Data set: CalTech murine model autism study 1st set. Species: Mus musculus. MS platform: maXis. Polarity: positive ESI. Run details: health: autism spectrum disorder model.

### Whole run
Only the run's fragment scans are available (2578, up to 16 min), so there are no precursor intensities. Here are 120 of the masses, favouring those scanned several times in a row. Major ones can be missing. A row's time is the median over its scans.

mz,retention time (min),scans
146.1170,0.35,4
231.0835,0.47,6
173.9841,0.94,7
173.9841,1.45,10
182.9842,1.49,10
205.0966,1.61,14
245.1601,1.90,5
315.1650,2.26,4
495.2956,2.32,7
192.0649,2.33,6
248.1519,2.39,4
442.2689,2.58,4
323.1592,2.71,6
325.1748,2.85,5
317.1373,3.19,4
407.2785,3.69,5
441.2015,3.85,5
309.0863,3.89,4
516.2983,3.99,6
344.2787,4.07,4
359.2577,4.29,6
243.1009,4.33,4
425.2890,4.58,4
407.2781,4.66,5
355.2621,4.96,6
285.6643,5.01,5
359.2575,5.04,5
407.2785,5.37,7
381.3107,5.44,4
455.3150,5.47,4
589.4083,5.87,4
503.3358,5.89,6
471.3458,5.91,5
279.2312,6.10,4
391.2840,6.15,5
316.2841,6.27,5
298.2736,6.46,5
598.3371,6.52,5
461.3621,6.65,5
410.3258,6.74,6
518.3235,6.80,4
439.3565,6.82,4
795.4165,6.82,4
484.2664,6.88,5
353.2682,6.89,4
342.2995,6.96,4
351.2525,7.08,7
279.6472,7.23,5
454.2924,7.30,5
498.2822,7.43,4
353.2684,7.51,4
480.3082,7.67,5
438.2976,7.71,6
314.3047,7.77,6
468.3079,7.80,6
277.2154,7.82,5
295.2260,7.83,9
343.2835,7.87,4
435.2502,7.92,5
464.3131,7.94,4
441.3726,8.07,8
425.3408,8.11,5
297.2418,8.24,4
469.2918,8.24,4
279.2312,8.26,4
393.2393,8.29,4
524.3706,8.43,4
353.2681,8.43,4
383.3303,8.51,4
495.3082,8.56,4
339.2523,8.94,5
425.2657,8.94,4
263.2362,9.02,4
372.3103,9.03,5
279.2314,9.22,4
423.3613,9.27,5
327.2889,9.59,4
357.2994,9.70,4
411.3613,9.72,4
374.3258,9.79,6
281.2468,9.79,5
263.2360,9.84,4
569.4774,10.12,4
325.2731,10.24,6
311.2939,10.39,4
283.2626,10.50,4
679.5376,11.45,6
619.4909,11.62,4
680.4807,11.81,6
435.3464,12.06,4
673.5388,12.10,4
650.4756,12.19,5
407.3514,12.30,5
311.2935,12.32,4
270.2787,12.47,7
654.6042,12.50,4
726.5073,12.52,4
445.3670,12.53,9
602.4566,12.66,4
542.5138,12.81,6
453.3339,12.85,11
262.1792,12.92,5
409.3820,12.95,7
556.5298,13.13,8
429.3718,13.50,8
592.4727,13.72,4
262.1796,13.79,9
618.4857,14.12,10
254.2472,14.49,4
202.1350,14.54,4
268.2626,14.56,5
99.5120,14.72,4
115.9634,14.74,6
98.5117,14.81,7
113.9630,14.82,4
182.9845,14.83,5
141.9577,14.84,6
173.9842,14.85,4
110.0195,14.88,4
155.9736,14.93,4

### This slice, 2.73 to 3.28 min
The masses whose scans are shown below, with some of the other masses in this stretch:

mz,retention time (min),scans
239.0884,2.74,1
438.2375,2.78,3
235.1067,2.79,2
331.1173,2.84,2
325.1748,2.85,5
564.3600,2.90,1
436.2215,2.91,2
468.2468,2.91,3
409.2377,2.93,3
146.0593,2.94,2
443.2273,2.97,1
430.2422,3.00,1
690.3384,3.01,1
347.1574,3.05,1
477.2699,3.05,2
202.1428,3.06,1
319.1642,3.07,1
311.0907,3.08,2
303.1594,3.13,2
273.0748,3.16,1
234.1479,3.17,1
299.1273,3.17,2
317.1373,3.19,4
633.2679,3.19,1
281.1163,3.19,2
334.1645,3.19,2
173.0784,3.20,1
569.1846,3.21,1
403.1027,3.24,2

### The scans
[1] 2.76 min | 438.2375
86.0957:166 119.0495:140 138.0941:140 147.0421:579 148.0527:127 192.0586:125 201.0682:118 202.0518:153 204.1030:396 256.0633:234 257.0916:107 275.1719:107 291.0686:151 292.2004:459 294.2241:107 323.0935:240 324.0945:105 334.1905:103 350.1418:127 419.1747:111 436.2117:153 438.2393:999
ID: [M+H]+ of C25H31N3O4; probably Dicoumaroyl Spermidine, O=C(C=Cc1ccc(O)cc1)NCCCCNCCCNC(=O)C=Cc1ccc(O)cc1 or a near isomer.

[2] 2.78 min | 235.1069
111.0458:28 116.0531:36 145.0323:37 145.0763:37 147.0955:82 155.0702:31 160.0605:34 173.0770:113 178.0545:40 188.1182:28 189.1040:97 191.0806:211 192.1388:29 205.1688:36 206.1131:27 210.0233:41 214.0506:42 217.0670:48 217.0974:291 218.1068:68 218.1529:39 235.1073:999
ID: C12H15N2O3+; most likely C12H14N2O3 as [M+H]+. No structure assigned.

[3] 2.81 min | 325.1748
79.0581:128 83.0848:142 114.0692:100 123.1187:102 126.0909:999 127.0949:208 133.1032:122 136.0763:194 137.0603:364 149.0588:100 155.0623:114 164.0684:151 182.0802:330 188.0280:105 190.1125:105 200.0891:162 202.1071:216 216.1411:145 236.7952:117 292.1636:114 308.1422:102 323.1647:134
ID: Tentative composition C16H25N2O5+. The call may need more than this one scan.

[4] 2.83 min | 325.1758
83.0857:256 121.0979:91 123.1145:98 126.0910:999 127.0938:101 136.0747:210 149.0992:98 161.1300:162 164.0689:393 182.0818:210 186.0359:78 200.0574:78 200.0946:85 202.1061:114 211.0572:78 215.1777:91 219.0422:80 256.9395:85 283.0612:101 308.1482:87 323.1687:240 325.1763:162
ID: Tentative composition C16H25N2O5+. The call may need more than this one scan.
Peak formulas, by exact mass: m/z 83.0857 C6H11+ | m/z 126.0910 C7H12NO+ | m/z 136.0747 C8H10NO+ | m/z 164.0689 C9H10NO2+ | m/z 202.1061 C9H16NO4+ | m/z 308.1482 C16H22NO5+ (loss of NH3) | m/z 325.1763 C16H25N2O5+ (precursor)

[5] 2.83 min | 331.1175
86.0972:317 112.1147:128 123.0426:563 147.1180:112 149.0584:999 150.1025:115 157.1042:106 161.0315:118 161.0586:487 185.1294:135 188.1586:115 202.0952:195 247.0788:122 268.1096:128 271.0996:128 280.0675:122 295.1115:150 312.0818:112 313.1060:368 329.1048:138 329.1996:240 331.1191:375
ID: Losses from the precursor: H2O to 313.1060.

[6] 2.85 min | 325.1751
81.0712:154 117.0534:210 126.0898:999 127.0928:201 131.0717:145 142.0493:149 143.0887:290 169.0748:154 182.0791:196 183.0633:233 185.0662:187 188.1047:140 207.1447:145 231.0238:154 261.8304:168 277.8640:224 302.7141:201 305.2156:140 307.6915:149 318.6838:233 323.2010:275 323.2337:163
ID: By mass alone: 142.0493 C6H8NO3+.

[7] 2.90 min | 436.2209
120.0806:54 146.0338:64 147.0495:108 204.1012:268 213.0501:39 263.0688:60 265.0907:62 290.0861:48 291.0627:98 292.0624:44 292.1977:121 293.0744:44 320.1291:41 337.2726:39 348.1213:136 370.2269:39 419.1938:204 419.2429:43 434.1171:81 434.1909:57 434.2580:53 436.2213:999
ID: Losses from the precursor: NH3 to 419.1938. By mass alone: 120.0806 C8H10N+. Often a marker: 120.0806 (phenylalanine immonium); isomers are possible.

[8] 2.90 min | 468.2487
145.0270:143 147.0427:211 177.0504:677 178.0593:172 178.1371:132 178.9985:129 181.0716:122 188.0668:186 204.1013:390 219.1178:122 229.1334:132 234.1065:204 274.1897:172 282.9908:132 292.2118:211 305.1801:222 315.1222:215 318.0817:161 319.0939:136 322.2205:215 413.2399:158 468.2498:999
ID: Tentative composition C26H34N3O5+.

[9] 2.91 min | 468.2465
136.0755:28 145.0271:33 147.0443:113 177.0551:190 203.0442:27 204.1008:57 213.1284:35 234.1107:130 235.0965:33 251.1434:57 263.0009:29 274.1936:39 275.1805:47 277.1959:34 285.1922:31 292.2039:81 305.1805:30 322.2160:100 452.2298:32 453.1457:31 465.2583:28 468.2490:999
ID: Tentative composition C26H34N3O5+.

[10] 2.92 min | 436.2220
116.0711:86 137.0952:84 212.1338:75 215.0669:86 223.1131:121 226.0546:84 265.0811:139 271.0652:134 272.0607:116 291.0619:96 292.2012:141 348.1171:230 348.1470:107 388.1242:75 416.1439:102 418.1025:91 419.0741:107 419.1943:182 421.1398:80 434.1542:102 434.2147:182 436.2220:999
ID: Tentative composition C25H30N3O4+.

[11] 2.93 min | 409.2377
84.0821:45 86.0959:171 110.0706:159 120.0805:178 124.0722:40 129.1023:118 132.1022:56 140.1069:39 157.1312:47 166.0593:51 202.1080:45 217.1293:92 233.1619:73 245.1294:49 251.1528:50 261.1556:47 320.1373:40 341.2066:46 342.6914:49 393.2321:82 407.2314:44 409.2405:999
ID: By mass alone: 140.1069 C8H14NO+, 120.0805 C8H10N+, 110.0706 C5H8N3+, 86.0959 C5H12N+. Often a marker: 120.0805 (phenylalanine immonium), 110.0706 (histidine immonium), 86.0959 (leucine or isoleucine immonium); isomers are possible.

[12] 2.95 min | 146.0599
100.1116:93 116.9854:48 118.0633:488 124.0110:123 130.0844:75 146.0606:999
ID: Tentative composition C9H8NO+.

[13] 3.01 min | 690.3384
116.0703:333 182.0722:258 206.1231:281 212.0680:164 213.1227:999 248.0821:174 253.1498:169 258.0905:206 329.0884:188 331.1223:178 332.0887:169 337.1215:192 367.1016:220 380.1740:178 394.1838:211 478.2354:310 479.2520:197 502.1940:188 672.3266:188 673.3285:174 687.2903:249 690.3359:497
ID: Formula C36H44FN7O6 ([M+H]+), rings plus double bonds: 18. No structure assigned.
Peak formulas, by exact mass: m/z 116.0703 C5H10NO2+ | m/z 182.0722 C8H9FN3O+ | m/z 206.1231 C6H16N5O3+ | m/z 248.0821 C12H11FN3O2+ | m/z 253.1498 C8H21N4O5+ | m/z 329.0884 C12H14FN4O6+ | m/z 367.1016 C18H15N4O5+ | m/z 394.1838 C13H25FN7O6+ | m/z 502.1940 C28H28N3O6+ | m/z 672.3266 C36H43FN7O5+ (loss of H2O) | m/z 690.3359 C36H45FN7O6+ (precursor)

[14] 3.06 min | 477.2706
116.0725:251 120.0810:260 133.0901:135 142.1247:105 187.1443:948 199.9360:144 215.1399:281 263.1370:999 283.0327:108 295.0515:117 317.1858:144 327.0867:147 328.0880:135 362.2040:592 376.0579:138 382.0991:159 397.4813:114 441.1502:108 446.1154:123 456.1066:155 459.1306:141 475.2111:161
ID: Tentative composition C24H37N4O6+.

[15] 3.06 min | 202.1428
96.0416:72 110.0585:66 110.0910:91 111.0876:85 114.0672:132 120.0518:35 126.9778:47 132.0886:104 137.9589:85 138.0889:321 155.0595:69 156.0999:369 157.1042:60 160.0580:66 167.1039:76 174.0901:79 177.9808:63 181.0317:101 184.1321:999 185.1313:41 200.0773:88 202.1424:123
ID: Tentative composition C10H20NO3+. The call may need more than this one scan.
Candidates for C10H19NO3 [M+H]+, with the chance of each: 3-(3-ethoxy-2-hydroxypropyl)piperidin-2-one, CCOCC(O)CC1CCCNC1=O, p=5% | 4-(2-ethoxyethyl)piperidine-4-carboxylic acid, CCOCCC1(C(=O)O)CCNCC1, p=5% | other, p=90%
Peak formulas, by exact mass: m/z 184.1321 C10H18NO2+ (loss of H2O) | m/z 202.1424 C10H20NO3+ (precursor)

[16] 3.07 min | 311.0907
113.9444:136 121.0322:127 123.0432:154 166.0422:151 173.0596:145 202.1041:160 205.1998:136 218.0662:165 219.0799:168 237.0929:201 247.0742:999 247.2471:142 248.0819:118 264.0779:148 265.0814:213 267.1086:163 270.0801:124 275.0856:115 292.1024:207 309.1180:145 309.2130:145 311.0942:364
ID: C18H15O5+; most likely C18H14O5 as [M+H]+. No structure assigned.

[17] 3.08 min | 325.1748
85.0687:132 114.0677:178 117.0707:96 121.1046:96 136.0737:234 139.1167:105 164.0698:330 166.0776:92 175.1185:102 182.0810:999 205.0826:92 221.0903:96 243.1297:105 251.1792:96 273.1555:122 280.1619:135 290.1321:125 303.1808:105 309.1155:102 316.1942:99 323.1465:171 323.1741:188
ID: Tentative composition C16H25N2O5+.
Peak formulas, by exact mass: m/z 164.0698 C9H10NO2+ | m/z 182.0810 C9H12NO3+ | m/z 221.0903 C11H13N2O3+

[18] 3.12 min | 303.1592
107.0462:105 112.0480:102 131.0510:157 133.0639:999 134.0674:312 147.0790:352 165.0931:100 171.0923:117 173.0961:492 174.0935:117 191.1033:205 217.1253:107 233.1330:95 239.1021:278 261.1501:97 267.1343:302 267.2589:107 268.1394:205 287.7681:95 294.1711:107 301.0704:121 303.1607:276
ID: The ion is C18H23O4+. This scan alone may not settle the call.

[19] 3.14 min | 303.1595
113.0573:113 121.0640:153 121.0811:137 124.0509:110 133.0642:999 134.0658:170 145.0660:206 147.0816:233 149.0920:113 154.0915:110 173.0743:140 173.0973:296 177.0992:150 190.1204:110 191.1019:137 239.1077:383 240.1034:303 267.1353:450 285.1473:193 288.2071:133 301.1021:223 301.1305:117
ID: Tentatively Enterodiol, OCC(Cc1cccc(O)c1)C(CO)Cc1cccc(O)c1 (C18H22O4, [M+H]+).

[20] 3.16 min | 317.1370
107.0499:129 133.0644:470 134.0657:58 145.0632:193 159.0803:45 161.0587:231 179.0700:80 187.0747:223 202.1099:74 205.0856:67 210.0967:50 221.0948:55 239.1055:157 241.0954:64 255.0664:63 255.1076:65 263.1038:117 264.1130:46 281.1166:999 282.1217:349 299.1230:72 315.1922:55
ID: C18H21O5+; most likely C18H20O5 as [M+H]+. No structure assigned.
Peak formulas, by exact mass: m/z 133.0644 C9H9O+ | m/z 145.0632 C10H9O+ | m/z 159.0803 C11H11O+ | m/z 161.0587 C10H9O2+ | m/z 179.0700 C10H11O3+ | m/z 187.0747 C12H11O2+ | m/z 205.0856 C12H13O3+ | m/z 221.0948 C16H13O+ | m/z 239.1055 C16H15O2+ (loss of C2H6O3) | m/z 281.1166 C18H17O3+ (loss of 2 H2O)

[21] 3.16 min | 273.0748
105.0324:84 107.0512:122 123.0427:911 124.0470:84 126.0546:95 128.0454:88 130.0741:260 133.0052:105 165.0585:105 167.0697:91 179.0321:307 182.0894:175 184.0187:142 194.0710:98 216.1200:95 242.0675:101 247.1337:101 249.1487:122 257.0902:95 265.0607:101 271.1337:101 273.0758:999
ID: The ion is C15H13O5+.

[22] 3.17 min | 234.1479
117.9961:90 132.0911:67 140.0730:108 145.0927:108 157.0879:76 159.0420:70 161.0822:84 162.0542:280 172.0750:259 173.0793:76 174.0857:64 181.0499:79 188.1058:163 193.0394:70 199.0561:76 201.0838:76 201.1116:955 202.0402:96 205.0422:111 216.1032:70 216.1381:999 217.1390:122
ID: Losses from the precursor: H2O to 216.1381, C2H6O to 188.1058.

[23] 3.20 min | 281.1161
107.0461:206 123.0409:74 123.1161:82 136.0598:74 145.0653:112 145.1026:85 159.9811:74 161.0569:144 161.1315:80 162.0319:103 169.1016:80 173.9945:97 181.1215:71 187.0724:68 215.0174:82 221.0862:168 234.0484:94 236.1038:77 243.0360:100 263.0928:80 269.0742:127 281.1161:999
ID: Tentative composition C18H17O3+. This scan alone may not settle the call.

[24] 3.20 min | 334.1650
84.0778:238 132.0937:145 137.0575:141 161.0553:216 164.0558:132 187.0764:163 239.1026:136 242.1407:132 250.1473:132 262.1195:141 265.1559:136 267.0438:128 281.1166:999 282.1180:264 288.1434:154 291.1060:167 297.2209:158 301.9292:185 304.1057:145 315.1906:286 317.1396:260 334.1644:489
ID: Comes out with scan 20, and the two masses fit one molecule, C18H20O5, as [M+H]+ there and [M+NH4]+ here. The ion is then C18H24NO5+.

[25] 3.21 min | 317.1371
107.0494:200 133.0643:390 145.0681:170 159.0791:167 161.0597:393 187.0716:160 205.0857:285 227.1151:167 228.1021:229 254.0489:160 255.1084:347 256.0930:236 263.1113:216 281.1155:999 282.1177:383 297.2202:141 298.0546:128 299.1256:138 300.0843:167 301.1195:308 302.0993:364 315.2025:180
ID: C18H21O5+; most likely C18H20O5 as [M+H]+. No structure assigned. Much of the strong signal is not assigned to this ion.

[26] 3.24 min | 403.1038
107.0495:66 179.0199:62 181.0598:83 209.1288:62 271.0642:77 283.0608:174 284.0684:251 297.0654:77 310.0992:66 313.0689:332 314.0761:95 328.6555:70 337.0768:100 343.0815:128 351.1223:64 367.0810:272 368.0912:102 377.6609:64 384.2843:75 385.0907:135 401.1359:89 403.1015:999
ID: Losses from the precursor: 2 H2O to 367.0810, C2H4O2 to 343.0815. Candidate ion formulas, none certain: C11H24N4O8PS+, score 0.14.

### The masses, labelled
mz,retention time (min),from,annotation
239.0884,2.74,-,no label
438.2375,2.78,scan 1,"likely Dicoumaroyl Spermidine or an isomer, C25H31N3O4 [M+H]+"
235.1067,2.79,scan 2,probably C12H14N2O3 [M+H]+
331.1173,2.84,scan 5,no label
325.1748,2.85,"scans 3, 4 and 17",tentatively C16H25N2O5+
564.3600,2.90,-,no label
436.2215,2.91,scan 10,tentatively C25H30N3O4+
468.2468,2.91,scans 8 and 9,tentatively C26H34N3O5+
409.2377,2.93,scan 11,no label
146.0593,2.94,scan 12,tentatively C9H8NO+
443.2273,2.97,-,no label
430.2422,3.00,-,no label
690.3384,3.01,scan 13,probably C36H44FN7O6 [M+H]+
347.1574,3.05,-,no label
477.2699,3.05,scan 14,tentatively C24H37N4O6+
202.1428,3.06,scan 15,tentatively C10H20NO3+
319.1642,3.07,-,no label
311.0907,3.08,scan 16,probably C18H14O5 [M+H]+
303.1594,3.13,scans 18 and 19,"tentatively Enterodiol, C18H22O4 [M+H]+"
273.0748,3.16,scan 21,probably C15H13O5+
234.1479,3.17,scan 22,no label
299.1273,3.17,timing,probably [M+H-H2O]+ of the molecule that gives 317.1373 (C18H20O5)
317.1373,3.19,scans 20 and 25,probably C18H20O5 [M+H]+
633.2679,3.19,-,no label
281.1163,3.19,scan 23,tentatively C18H17O3+
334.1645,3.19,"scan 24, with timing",probably [M+NH4]+ of the molecule that gives 317.1373 (C18H20O5)
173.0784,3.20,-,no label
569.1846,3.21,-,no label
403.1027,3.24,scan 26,no label

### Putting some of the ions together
- At 3.19 min, 3 masses probably come from one molecule, C18H20O5: 317.1373 [M+H]+, 334.1645 [M+NH4]+ and 299.1273 [M+H-H2O]+.